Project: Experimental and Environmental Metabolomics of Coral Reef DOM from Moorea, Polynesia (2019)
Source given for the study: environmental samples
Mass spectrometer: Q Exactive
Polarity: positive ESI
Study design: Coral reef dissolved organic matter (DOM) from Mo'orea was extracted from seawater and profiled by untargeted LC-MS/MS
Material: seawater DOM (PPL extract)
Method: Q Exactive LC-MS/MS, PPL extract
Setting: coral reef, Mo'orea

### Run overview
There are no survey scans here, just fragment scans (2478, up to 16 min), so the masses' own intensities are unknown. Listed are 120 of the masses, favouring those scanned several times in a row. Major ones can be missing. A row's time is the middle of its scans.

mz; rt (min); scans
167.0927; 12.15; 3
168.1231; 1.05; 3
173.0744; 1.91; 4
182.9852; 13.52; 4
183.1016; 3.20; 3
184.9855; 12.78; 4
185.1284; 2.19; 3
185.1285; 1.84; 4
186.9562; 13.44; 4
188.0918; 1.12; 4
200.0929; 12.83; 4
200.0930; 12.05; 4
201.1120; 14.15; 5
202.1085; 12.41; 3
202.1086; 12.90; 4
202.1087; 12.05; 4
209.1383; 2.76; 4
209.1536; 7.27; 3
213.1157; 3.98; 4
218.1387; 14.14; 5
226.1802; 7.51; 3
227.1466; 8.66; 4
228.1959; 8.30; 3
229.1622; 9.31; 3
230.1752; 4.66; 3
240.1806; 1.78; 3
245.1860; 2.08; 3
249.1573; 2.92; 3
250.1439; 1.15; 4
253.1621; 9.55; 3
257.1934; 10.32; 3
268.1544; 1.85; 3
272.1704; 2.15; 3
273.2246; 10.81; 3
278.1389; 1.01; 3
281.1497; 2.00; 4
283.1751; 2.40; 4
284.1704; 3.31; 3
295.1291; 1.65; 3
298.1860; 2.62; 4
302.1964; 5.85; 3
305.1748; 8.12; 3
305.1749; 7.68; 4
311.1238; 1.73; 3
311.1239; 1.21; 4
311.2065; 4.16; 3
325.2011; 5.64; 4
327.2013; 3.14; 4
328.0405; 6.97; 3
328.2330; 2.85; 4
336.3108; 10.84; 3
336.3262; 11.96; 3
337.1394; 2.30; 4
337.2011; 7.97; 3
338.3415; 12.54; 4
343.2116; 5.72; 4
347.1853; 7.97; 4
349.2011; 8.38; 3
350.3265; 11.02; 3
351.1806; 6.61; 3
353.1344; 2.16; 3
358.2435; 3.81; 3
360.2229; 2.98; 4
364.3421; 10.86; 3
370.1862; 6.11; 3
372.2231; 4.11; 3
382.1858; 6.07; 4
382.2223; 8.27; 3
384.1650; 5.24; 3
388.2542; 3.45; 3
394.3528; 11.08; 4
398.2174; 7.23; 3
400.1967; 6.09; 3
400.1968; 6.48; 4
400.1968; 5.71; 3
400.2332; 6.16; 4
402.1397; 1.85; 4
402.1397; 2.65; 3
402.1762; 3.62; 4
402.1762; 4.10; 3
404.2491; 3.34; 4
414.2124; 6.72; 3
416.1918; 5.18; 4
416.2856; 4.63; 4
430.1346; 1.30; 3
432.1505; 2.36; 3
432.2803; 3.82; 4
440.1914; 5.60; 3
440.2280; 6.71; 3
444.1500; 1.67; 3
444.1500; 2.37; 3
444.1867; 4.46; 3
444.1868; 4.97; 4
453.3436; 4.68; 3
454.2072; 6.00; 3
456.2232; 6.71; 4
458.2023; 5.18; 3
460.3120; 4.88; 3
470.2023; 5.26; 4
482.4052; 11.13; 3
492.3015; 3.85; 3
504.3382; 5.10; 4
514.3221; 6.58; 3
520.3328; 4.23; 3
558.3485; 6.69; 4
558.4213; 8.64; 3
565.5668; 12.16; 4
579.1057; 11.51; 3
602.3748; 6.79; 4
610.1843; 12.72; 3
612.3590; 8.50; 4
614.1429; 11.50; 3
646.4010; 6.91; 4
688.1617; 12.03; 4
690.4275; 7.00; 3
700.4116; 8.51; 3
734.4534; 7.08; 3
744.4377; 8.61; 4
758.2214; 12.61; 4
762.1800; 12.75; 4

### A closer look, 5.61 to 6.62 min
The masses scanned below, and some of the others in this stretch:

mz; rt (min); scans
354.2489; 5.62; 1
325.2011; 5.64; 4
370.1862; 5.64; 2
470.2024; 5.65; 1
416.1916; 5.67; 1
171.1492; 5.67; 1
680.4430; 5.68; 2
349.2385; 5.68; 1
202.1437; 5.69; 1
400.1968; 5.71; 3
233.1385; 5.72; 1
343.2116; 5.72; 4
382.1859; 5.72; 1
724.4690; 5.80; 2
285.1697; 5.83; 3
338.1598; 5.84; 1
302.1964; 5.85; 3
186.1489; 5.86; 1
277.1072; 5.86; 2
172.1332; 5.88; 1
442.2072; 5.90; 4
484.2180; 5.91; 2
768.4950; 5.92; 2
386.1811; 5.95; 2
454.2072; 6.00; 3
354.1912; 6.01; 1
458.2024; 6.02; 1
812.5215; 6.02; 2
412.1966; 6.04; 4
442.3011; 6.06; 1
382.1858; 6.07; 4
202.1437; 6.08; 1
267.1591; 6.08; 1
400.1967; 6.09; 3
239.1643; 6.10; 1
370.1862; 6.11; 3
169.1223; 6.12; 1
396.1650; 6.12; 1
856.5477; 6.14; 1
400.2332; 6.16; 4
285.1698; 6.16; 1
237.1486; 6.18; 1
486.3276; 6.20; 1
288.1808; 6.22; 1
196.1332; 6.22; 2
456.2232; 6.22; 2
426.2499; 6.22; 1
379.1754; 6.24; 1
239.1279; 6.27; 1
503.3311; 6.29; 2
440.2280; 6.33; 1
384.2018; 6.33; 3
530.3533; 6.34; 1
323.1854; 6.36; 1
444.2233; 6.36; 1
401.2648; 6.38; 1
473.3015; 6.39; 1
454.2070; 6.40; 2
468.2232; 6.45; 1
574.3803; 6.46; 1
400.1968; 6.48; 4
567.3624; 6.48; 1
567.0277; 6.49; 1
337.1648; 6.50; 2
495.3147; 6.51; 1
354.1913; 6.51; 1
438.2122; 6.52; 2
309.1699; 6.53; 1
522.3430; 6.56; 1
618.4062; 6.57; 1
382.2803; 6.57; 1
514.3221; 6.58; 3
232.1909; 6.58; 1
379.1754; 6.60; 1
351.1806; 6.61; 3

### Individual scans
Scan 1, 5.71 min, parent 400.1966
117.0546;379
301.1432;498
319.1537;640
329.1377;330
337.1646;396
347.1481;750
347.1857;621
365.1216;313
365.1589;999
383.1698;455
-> C19H30NO8+; most likely C19H26O8 as [M+NH4]+. No structure assigned.
Peaks: m/z 383.1698 C19H27O8+ (loss of NH3); m/z 365.1589 C19H25O7+ (loss of H2O + NH3); m/z 347.1481 C19H23O6+ (loss of 2 H2O + NH3); m/z 337.1646 C18H25O6+ (loss of CH5NO2); m/z 329.1377 C19H21O5+; m/z 319.1537 C18H23O5+; m/z 301.1432 C18H21O4+; m/z 117.0546 C5H9O3+

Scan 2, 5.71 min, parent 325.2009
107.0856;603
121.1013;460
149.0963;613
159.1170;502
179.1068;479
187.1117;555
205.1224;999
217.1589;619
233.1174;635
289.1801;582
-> Composition C18H29O5+; not identified further.
Peaks: m/z 289.1801 C18H25O3+ (loss of 2 H2O); m/z 217.1589 C15H21O+; m/z 205.1224 C13H17O2+; m/z 179.1068 C11H15O2+; m/z 159.1170 C12H15+; m/z 149.0963 C10H13O+; m/z 121.1013 C9H13+; m/z 107.0856 C8H11+

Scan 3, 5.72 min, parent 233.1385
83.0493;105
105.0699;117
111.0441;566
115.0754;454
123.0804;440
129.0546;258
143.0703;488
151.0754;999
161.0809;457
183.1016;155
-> C11H21O5+; most likely C11H20O5 as [M+H]+. No structure assigned. Class: Hydroxy acids and derivatives.
Peaks: m/z 183.1016 C10H15O3+; m/z 161.0809 C7H13O4+ (loss of C4H8O); m/z 151.0754 C9H11O2+; m/z 143.0703 C7H11O3+ (loss of C4H10O2); m/z 129.0546 C6H9O3+; m/z 123.0804 C8H11O+; m/z 115.0754 C6H11O2+; m/z 111.0441 C6H7O2+; m/z 105.0699 C8H9+; m/z 83.0493 C5H7O+
Ranked candidates for C11H20O5 [M+H]+: 6-O-(4-hydroxybutyl) 1-O-methyl hexanedioate, COC(=O)CCCCC(=O)OCCCCO: 0.15; 7-(4-hydroxybutoxy)-7-oxoheptanoic acid, O=C(O)CCCCCC(=O)OCCCCO: 0.09; 7-(3-hydroxybutoxy)-7-oxoheptanoic acid, CC(O)CCOC(=O)CCCCCC(=O)O: 0.04; other: 0.72

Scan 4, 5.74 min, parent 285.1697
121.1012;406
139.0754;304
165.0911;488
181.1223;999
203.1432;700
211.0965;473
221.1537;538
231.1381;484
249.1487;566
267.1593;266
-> Composition C15H25O5+; not identified further.
Peaks: m/z 267.1593 C15H23O4+ (loss of H2O); m/z 249.1487 C15H21O3+ (loss of 2 H2O); m/z 231.1381 C15H19O2+ (loss of 3 H2O); m/z 221.1537 C14H21O2+ (loss of CH2O2 + H2O); m/z 211.0965 C11H15O4+ (loss of C4H10O); m/z 203.1432 C14H19O+; m/z 181.1223 C11H17O2+; m/z 165.0911 C10H13O2+; m/z 139.0754 C8H11O2+; m/z 121.1012 C9H13+

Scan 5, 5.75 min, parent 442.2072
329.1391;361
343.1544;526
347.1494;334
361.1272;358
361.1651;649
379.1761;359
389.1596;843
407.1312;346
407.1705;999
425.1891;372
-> C21H32NO9+; most likely C21H28O9 as [M+NH4]+. No structure assigned.
Peaks: m/z 407.1705 C21H27O8+ (loss of H2O + NH3); m/z 389.1596 C21H25O7+ (loss of 2 H2O + NH3); m/z 379.1761 C20H27O7+ (loss of CH5NO2); m/z 361.1651 C20H25O6+; m/z 361.1272 C19H21O7+; m/z 347.1494 C19H23O6+; m/z 343.1544 C20H23O5+; m/z 329.1391 C19H21O5+

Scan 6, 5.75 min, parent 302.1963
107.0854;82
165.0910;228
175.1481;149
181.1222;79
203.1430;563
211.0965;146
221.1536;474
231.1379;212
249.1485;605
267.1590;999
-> Composition C15H28NO5+; not identified further.
Peaks: m/z 267.1590 C15H23O4+ (loss of H2O + NH3); m/z 249.1485 C15H21O3+ (loss of 2 H2O + NH3); m/z 231.1379 C15H19O2+; m/z 221.1536 C14H21O2+; m/z 203.1430 C14H19O+; m/z 181.1222 C11H17O2+; m/z 175.1481 C13H19+; m/z 165.0910 C10H13O2+; m/z 107.0854 C8H11+

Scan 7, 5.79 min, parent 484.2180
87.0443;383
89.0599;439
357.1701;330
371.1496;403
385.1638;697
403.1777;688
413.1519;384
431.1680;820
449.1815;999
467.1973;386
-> Composition C23H34NO10+; not identified further.
Peaks: m/z 449.1815 C23H29O9+ (loss of H2O + NH3); m/z 385.1638 C22H25O6+; m/z 371.1496 C21H23O6+; m/z 357.1701 C21H25O5+; m/z 89.0599 C4H9O2+; m/z 87.0443 C4H7O2+

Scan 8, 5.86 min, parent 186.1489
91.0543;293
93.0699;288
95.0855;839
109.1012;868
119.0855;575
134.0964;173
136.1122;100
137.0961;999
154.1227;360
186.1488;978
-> Composition C10H20NO2+; not identified further.
Peaks: m/z 186.1488 C10H20NO2+ (precursor); m/z 154.1227 C9H16NO+ (loss of CH4O); m/z 137.0961 C9H13O+; m/z 136.1122 C9H14N+; m/z 134.0964 C9H12N+; m/z 119.0855 C9H11+; m/z 109.1012 C8H13+ (loss of C2H7NO2); m/z 95.0855 C7H11+ (loss of C3H9NO2); m/z 93.0699 C7H9+; m/z 91.0543 C7H7+

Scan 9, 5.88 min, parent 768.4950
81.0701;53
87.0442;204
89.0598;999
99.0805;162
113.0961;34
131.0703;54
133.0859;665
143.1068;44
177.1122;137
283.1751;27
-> C34H74NO17+; most likely C34H70O17 as [M+NH4]+. No structure assigned. Class: Organooxygen compounds.
Peaks: m/z 177.1122 C8H17O4+; m/z 143.1068 C8H15O2+; m/z 133.0859 C6H13O3+; m/z 131.0703 C6H11O3+; m/z 99.0805 C6H11O+; m/z 89.0598 C4H9O2+; m/z 87.0442 C4H7O2+; m/z 81.0701 C6H9+
Ranked candidates for C34H70O17 [M+NH4]+: CCC(CO)(COCCOCCOCCOCCOCCOCCOCCO)COCCOCCOCCOCCOCCOCCOCCO (in silico): 0.07; CCC(COCCOCCOCCOCCO)(COCCOCCOCCOCCOCCO)COCCOCCOCCOCCOCCO (in silico): 0.04; other: 0.89

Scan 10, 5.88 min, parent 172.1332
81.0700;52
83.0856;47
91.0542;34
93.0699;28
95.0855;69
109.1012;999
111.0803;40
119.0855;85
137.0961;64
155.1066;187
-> C9H18NO2+; most likely C9H14O2 as [M+NH4]+. No structure assigned.
Peaks: m/z 155.1066 C9H15O2+ (loss of NH3); m/z 137.0961 C9H13O+ (loss of H2O + NH3); m/z 119.0855 C9H11+ (loss of 2 H2O + NH3); m/z 111.0803 C7H11O+ (loss of C2H7NO); m/z 109.1012 C8H13+ (loss of CH5NO2); m/z 95.0855 C7H11+ (loss of C2H7NO2); m/z 83.0856 C6H11+ (loss of C3H7NO2); m/z 81.0700 C6H9+ (loss of C3H9NO2)

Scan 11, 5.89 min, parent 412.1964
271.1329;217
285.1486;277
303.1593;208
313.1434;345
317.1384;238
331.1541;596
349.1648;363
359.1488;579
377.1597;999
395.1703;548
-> C20H30NO8+; most likely C20H26O8 as [M+NH4]+. No structure assigned.
Peaks: m/z 395.1703 C20H27O8+ (loss of NH3); m/z 377.1597 C20H25O7+ (loss of H2O + NH3); m/z 359.1488 C20H23O6+ (loss of 2 H2O + NH3); m/z 349.1648 C19H25O6+ (loss of CH5NO2); m/z 331.1541 C19H23O5+; m/z 317.1384 C18H21O5+; m/z 313.1434 C19H21O4+; m/z 303.1593 C18H23O4+; m/z 285.1486 C18H21O3+; m/z 271.1329 C17H19O3+

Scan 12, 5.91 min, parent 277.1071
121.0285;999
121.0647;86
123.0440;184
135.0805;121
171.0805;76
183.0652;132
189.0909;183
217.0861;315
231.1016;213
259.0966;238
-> C15H17O5+; most likely C15H16O5 as [M+H]+. No structure assigned.
Peaks: m/z 259.0966 C15H15O4+ (loss of H2O); m/z 231.1016 C14H15O3+ (loss of CH2O2); m/z 217.0861 C13H13O3+ (loss of C2H4O2); m/z 189.0909 C12H13O2+ (loss of C3H4O3); m/z 183.0652 C9H11O4+ (loss of C6H6O); m/z 171.0805 C12H11O+; m/z 135.0805 C9H11O+; m/z 123.0440 C7H7O2+; m/z 121.0647 C8H9O+; m/z 121.0285 C7H5O2+

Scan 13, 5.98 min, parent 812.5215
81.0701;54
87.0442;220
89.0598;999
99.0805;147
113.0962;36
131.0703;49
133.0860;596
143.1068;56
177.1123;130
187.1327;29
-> C36H78NO18+; most likely C36H74O18 as [M+NH4]+. No structure assigned. Class: Organooxygen compounds.
Peaks: m/z 177.1123 C8H17O4+; m/z 143.1068 C8H15O2+; m/z 133.0860 C6H13O3+; m/z 131.0703 C6H11O3+; m/z 99.0805 C6H11O+; m/z 89.0598 C4H9O2+; m/z 87.0442 C4H7O2+; m/z 81.0701 C6H9+

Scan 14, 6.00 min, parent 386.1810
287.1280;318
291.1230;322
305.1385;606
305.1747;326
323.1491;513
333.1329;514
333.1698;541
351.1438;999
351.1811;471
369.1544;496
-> C18H28NO8+; most likely C18H24O8 as [M+NH4]+. No structure assigned.
Peaks: m/z 369.1544 C18H25O8+ (loss of NH3); m/z 351.1438 C18H23O7+ (loss of H2O + NH3); m/z 333.1329 C18H21O6+ (loss of 2 H2O + NH3); m/z 323.1491 C17H23O6+ (loss of CH5NO2); m/z 305.1385 C17H21O5+; m/z 291.1230 C16H19O5+; m/z 287.1280 C17H19O4+

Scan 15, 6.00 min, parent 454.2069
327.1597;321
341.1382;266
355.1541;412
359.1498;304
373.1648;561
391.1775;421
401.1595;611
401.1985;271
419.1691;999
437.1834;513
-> C22H32NO9+; most likely C22H28O9 as [M+NH4]+. No structure assigned.
Peaks: m/z 419.1691 C22H27O8+ (loss of H2O + NH3); m/z 401.1595 C22H25O7+ (loss of 2 H2O + NH3); m/z 373.1648 C21H25O6+; m/z 359.1498 C20H23O6+; m/z 355.1541 C21H23O5+; m/z 341.1382 C20H21O5+; m/z 327.1597 C20H23O4+

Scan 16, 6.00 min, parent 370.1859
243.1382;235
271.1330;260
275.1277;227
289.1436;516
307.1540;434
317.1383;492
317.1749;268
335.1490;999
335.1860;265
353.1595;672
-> C18H28NO7+; most likely C18H24O7 as [M+NH4]+. No structure assigned.
Peaks: m/z 353.1595 C18H25O7+ (loss of NH3); m/z 335.1490 C18H23O6+ (loss of H2O + NH3); m/z 317.1383 C18H21O5+ (loss of 2 H2O + NH3); m/z 307.1540 C17H23O5+ (loss of CH5NO2); m/z 289.1436 C17H21O4+; m/z 275.1277 C16H19O4+; m/z 271.1330 C17H19O3+; m/z 243.1382 C16H19O2+

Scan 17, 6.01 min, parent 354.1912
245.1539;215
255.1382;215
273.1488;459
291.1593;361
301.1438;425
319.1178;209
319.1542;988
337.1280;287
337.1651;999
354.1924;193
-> Composition C18H28NO6+; not identified further.
Peaks: m/z 354.1924 C18H28NO6+ (precursor); m/z 337.1651 C18H25O6+ (loss of NH3); m/z 319.1542 C18H23O5+ (loss of H2O + NH3); m/z 301.1438 C18H21O4+ (loss of 2 H2O + NH3); m/z 291.1593 C17H23O4+ (loss of CH5NO2); m/z 273.1488 C17H21O3+; m/z 255.1382 C17H19O2+; m/z 245.1539 C16H21O2+

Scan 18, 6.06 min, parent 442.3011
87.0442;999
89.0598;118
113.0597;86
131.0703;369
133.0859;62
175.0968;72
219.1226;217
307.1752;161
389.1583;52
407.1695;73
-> C20H44NO9+; most likely C20H40O9 as [M+NH4]+. No structure assigned.
Peaks: m/z 219.1226 C10H19O5+; m/z 175.0968 C8H15O4+; m/z 133.0859 C6H13O3+; m/z 131.0703 C6H11O3+; m/z 113.0597 C6H9O2+; m/z 89.0598 C4H9O2+; m/z 87.0442 C4H7O2+

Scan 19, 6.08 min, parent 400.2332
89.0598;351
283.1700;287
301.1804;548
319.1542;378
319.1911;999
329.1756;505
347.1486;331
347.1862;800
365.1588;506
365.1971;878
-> C20H34NO7+; most likely C20H30O7 as [M+NH4]+. No structure assigned.
Peaks: m/z 365.1971 C20H29O6+ (loss of H2O + NH3); m/z 347.1862 C20H27O5+ (loss of 2 H2O + NH3); m/z 329.1756 C20H25O4+; m/z 319.1911 C19H27O4+; m/z 319.1542 C18H23O5+; m/z 301.1804 C19H25O3+; m/z 283.1700 C19H23O2+; m/z 89.0598 C4H9O2+

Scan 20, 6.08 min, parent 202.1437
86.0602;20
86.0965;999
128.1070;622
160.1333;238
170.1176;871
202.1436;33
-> C10H20NO3+; most likely C10H19NO3 as [M+H]+. No structure assigned. Class: Carboxylic acids and derivatives.
Peaks: m/z 202.1436 C10H20NO3+ (precursor); m/z 170.1176 C9H16NO2+ (loss of CH4O); m/z 160.1333 C8H18NO2+ (loss of C2H2O); m/z 128.1070 C7H14NO+ (loss of C3H6O2); m/z 86.0965 C5H12N+

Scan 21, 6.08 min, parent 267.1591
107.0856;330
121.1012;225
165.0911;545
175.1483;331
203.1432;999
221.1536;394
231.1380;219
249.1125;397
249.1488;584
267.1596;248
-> Composition C15H23O4+; not identified further. Class: Prenol lipids.
Peaks: m/z 267.1596 C15H23O4+ (precursor); m/z 249.1488 C15H21O3+ (loss of H2O); m/z 231.1380 C15H19O2+ (loss of 2 H2O); m/z 221.1536 C14H21O2+ (loss of CH2O2); m/z 203.1432 C14H19O+ (loss of CH2O2 + H2O); m/z 175.1483 C13H19+ (loss of C2H4O4); m/z 165.0911 C10H13O2+; m/z 121.1012 C9H13+; m/z 107.0856 C8H11+

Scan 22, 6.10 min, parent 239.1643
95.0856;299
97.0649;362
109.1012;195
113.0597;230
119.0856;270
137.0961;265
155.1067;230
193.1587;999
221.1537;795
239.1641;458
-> Level 3: related to the [M+H-H2O]+ ion of 5-(6-Methyl-6-hydroxyheptyl)furan-2(5H)-one, CC(C)(O)CCCCCC1C=CC(=O)O1, with +C2H4O (+44.0262 Da). (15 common, 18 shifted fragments) Ion formula C14H23O3+. The scaffold is a hypothesis.
Peaks: m/z 239.1641 C14H23O3+ (precursor); m/z 221.1537 C14H21O2+ (loss of H2O); m/z 193.1587 C13H21O+ (loss of CH2O2); m/z 155.1067 C9H15O2+ (loss of C5H8O); m/z 137.0961 C9H13O+; m/z 119.0856 C9H11+; m/z 113.0597 C6H9O2+; m/z 109.1012 C8H13+; m/z 97.0649 C6H9O+; m/z 95.0856 C7H11+

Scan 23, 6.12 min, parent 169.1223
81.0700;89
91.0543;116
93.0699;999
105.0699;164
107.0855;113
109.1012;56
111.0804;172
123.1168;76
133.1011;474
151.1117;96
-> C10H17O2+; most likely C10H16O2 as [M+H]+. No structure assigned.
Peaks: m/z 151.1117 C10H15O+ (loss of H2O); m/z 133.1011 C10H13+ (loss of 2 H2O); m/z 123.1168 C9H15+ (loss of CH2O2); m/z 111.0804 C7H11O+ (loss of C3H6O); m/z 109.1012 C8H13+ (loss of C2H4O2); m/z 107.0855 C8H11+ (loss of C2H6O2); m/z 105.0699 C8H9+; m/z 93.0699 C7H9+ (loss of C3H8O2); m/z 91.0543 C7H7+; m/z 81.0700 C6H9+ (loss of C4H8O2)

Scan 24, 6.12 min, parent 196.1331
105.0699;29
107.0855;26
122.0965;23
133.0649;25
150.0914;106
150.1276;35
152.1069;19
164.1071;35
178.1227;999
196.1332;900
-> Composition C11H18NO2+; not identified further.
Peaks: m/z 196.1332 C11H18NO2+ (precursor); m/z 178.1227 C11H16NO+ (loss of H2O); m/z 150.0914 C9H12NO+ (loss of C2H6O)

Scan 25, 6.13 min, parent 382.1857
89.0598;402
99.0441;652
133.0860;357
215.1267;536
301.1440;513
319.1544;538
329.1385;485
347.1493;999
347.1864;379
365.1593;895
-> Composition C19H28NO7+; not identified further.
Peaks: m/z 365.1593 C19H25O7+ (loss of NH3); m/z 347.1493 C19H23O6+ (loss of H2O + NH3); m/z 329.1385 C19H21O5+ (loss of 2 H2O + NH3); m/z 319.1544 C18H23O5+ (loss of CH5NO2); m/z 301.1440 C18H21O4+; m/z 133.0860 C6H13O3+; m/z 99.0441 C5H7O2+; m/z 89.0598 C4H9O2+

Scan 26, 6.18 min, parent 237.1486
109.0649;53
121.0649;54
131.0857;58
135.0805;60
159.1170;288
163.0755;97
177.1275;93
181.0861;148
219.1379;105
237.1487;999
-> C14H21O3+; most likely C14H20O3 as [M+H]+. No structure assigned.
Peaks: m/z 237.1487 C14H21O3+ (precursor); m/z 219.1379 C14H19O2+ (loss of H2O); m/z 181.0861 C10H13O3+ (loss of C4H8); m/z 177.1275 C12H17O+ (loss of C2H4O2); m/z 163.0755 C10H11O2+ (loss of C4H10O); m/z 159.1170 C12H15+ (loss of C2H6O3); m/z 135.0805 C9H11O+; m/z 131.0857 C10H11+; m/z 121.0649 C8H9O+; m/z 109.0649 C7H9O+

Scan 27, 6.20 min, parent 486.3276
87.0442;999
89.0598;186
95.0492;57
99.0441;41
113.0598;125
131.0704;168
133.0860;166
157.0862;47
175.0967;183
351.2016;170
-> C22H48NO10+; most likely C22H44O10 as [M+NH4]+. No structure assigned.
Peaks: m/z 175.0967 C8H15O4+; m/z 157.0862 C8H13O3+; m/z 133.0860 C6H13O3+; m/z 131.0704 C6H11O3+; m/z 113.0598 C6H9O2+; m/z 99.0441 C5H7O2+; m/z 95.0492 C6H7O+; m/z 89.0598 C4H9O2+; m/z 87.0442 C4H7O2+

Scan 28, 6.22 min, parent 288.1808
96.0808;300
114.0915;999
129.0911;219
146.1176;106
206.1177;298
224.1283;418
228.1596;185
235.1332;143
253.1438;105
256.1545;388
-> Composition C14H26NO5+; not identified further. Class: Fatty Acyls.
Peaks: m/z 256.1545 C13H22NO4+ (loss of CH4O); m/z 253.1438 C14H21O4+ (loss of H2O + NH3); m/z 235.1332 C14H19O3+ (loss of 2 H2O + NH3); m/z 228.1596 C12H22NO3+ (loss of C2H4O2); m/z 224.1283 C12H18NO3+; m/z 206.1177 C12H16NO2+; m/z 146.1176 C7H16NO2+; m/z 129.0911 C7H13O2+; m/z 114.0915 C6H12NO+; m/z 96.0808 C6H10N+

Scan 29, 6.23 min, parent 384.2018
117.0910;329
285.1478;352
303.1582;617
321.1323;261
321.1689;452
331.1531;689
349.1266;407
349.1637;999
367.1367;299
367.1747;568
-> Composition C19H30NO7+; not identified further.
Peaks: m/z 367.1747 C19H27O7+ (loss of NH3); m/z 349.1637 C19H25O6+ (loss of H2O + NH3); m/z 331.1531 C19H23O5+ (loss of 2 H2O + NH3); m/z 321.1689 C18H25O5+ (loss of CH5NO2); m/z 303.1582 C18H23O4+; m/z 285.1478 C18H21O3+; m/z 117.0910 C6H13O2+

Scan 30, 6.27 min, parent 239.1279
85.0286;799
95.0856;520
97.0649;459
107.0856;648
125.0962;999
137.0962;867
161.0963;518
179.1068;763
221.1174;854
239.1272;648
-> C13H19O4+; most likely C13H18O4 as [M+H]+. No structure assigned.
Peaks: m/z 239.1272 C13H19O4+ (precursor); m/z 221.1174 C13H17O3+ (loss of H2O); m/z 179.1068 C11H15O2+ (loss of C2H4O2); m/z 161.0963 C11H13O+ (loss of C2H6O3); m/z 137.0962 C9H13O+; m/z 125.0962 C8H13O+; m/z 107.0856 C8H11+; m/z 97.0649 C6H9O+; m/z 95.0856 C7H11+; m/z 85.0286 C4H5O2+

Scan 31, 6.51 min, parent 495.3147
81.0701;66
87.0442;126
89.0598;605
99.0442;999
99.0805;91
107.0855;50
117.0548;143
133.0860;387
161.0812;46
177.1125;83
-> Small ions: 133.0860 C6H13O3+, 117.0548 C5H9O3+, 99.0805 C6H11O+, 99.0442 C5H7O2+, 89.0598 C4H9O2+, 87.0442 C4H7O2+, 81.0701 C6H9+. Possible markers: 133.0860 (polyethylene glycol unit), 89.0598 (polyethylene glycol unit). Tentative formulas, best first: C24H47O10+ 0.15. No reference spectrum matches.

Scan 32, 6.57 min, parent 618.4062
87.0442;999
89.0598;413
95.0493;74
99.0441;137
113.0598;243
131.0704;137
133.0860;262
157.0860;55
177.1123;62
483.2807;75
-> C28H60NO13+; most likely C28H56O13 as [M+NH4]+. No structure assigned.
Peaks: m/z 177.1123 C8H17O4+; m/z 157.0860 C8H13O3+; m/z 133.0860 C6H13O3+; m/z 131.0704 C6H11O3+; m/z 113.0598 C6H9O2+; m/z 99.0441 C5H7O2+; m/z 95.0493 C6H7O+; m/z 89.0598 C4H9O2+; m/z 87.0442 C4H7O2+
Ranked candidates for C28H56O13 [M+NH4]+: CCCCOCCOCCOCCOCCOCCOCCOCCOCCOCCOCCOCCOC(C)=O: 0.21; CCCCOCCOCCOCCOCCOCCOCCOCCOCCOCCOCCOCCC(=O)OC: 0.04; other: 0.75

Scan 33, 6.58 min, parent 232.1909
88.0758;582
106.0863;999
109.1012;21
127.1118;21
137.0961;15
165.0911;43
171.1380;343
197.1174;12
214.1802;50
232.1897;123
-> [M+H]+ of C12H25NO3, probably N,N-bis(2-hydroxyethyl)octanamide, CCCCCCCC(=O)N(CCO)CCO. Class: Fatty Acyls.
Peaks: m/z 232.1897 C12H26NO3+ (precursor); m/z 214.1802 C12H24NO2+ (loss of H2O); m/z 171.1380 C10H19O2+ (loss of C2H7NO); m/z 106.0863 C4H12NO2+; m/z 88.0758 C4H10NO+
Ranked candidates for C12H25NO3 [M+H]+: N,N-bis(2-hydroxyethyl)octanamide, CCCCCCCC(=O)N(CCO)CCO: 0.78; other: 0.22

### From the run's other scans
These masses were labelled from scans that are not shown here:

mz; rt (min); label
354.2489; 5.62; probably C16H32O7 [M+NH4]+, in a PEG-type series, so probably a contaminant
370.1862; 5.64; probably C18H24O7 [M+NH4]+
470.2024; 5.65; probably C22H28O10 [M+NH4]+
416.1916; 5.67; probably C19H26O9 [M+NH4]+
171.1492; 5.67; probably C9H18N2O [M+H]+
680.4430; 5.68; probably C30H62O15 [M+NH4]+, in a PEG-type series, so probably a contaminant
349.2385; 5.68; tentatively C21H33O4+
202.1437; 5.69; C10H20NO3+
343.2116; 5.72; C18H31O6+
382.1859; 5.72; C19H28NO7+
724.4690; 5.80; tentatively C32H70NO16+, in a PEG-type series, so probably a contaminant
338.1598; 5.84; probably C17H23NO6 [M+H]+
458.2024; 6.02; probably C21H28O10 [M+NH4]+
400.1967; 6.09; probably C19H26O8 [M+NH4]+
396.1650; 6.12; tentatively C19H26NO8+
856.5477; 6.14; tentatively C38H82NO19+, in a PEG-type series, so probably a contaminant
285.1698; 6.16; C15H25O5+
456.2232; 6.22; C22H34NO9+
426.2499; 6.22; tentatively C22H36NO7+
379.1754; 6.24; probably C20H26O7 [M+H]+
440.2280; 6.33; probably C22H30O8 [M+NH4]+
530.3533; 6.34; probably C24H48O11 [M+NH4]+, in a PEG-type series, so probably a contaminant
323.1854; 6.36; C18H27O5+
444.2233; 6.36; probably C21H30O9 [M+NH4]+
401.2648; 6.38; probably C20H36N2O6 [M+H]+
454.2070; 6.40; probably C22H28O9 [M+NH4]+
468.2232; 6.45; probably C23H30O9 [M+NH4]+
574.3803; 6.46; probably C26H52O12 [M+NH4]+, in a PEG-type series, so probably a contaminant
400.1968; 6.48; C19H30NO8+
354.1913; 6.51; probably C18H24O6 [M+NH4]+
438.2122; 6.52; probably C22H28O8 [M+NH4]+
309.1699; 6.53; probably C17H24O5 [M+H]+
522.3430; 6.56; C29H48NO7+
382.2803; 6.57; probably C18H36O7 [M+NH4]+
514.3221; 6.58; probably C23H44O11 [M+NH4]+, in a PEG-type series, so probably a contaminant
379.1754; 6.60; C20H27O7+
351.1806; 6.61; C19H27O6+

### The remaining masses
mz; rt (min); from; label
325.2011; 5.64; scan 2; C18H29O5+
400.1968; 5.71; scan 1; probably C19H26O8 [M+NH4]+
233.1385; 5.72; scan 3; probably C11H20O5 [M+H]+
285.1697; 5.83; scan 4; C15H25O5+
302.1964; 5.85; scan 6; C15H28NO5+
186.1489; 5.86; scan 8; C10H20NO2+
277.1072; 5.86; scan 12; probably C15H16O5 [M+H]+
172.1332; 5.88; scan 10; probably C9H14O2 [M+NH4]+
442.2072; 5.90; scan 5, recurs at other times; probably C21H28O9 [M+NH4]+ (perhaps background, or a peak's tail)
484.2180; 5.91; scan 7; C23H34NO10+
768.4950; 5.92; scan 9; probably C34H70O17 [M+NH4]+, in a PEG-type series, so probably a contaminant
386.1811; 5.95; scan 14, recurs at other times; probably C18H24O8 [M+NH4]+ (perhaps background, or a peak's tail)
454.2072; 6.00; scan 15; probably C22H28O9 [M+NH4]+
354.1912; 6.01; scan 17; C18H28NO6+
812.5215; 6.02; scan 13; probably C36H74O18 [M+NH4]+, in a PEG-type series, so probably a contaminant
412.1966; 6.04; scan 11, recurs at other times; probably C20H26O8 [M+NH4]+ (perhaps background, or a peak's tail)
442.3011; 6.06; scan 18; probably C20H40O9 [M+NH4]+, in a PEG-type series, so probably a contaminant
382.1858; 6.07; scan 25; C19H28NO7+
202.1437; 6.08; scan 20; probably C10H19NO3 [M+H]+
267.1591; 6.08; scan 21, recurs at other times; C15H23O4+ (perhaps background, or a peak's tail)
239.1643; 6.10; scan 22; C14H23O3+
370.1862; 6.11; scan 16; probably C18H24O7 [M+NH4]+
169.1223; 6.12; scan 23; probably C10H16O2 [M+H]+
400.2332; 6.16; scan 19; probably C20H30O7 [M+NH4]+
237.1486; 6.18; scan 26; probably C14H20O3 [M+H]+
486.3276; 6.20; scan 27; probably C22H44O10 [M+NH4]+, in a PEG-type series, so probably a contaminant
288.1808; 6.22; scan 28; C14H26NO5+
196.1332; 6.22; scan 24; C11H18NO2+
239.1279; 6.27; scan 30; probably C13H18O4 [M+H]+
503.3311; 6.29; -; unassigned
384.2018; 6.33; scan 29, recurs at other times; C19H30NO7+ (perhaps background, or a peak's tail)
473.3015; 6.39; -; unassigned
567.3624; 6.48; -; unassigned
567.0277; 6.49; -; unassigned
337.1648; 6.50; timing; probably [M+H]+ of the molecule that gives 354.1913 (C18H24O6)
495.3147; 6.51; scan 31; unassigned
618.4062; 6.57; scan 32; probably C28H56O13 [M+NH4]+, in a PEG-type series, so probably a contaminant
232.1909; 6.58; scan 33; likely N,N-bis(2-hydroxyethyl)octanamide, C12H25NO3 [M+H]+, usually a lab contaminant

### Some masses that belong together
- At 6.51 min, 2 masses probably come from one molecule, C18H24O6: 354.1913 [M+NH4]+ and 337.1648 [M+H]+.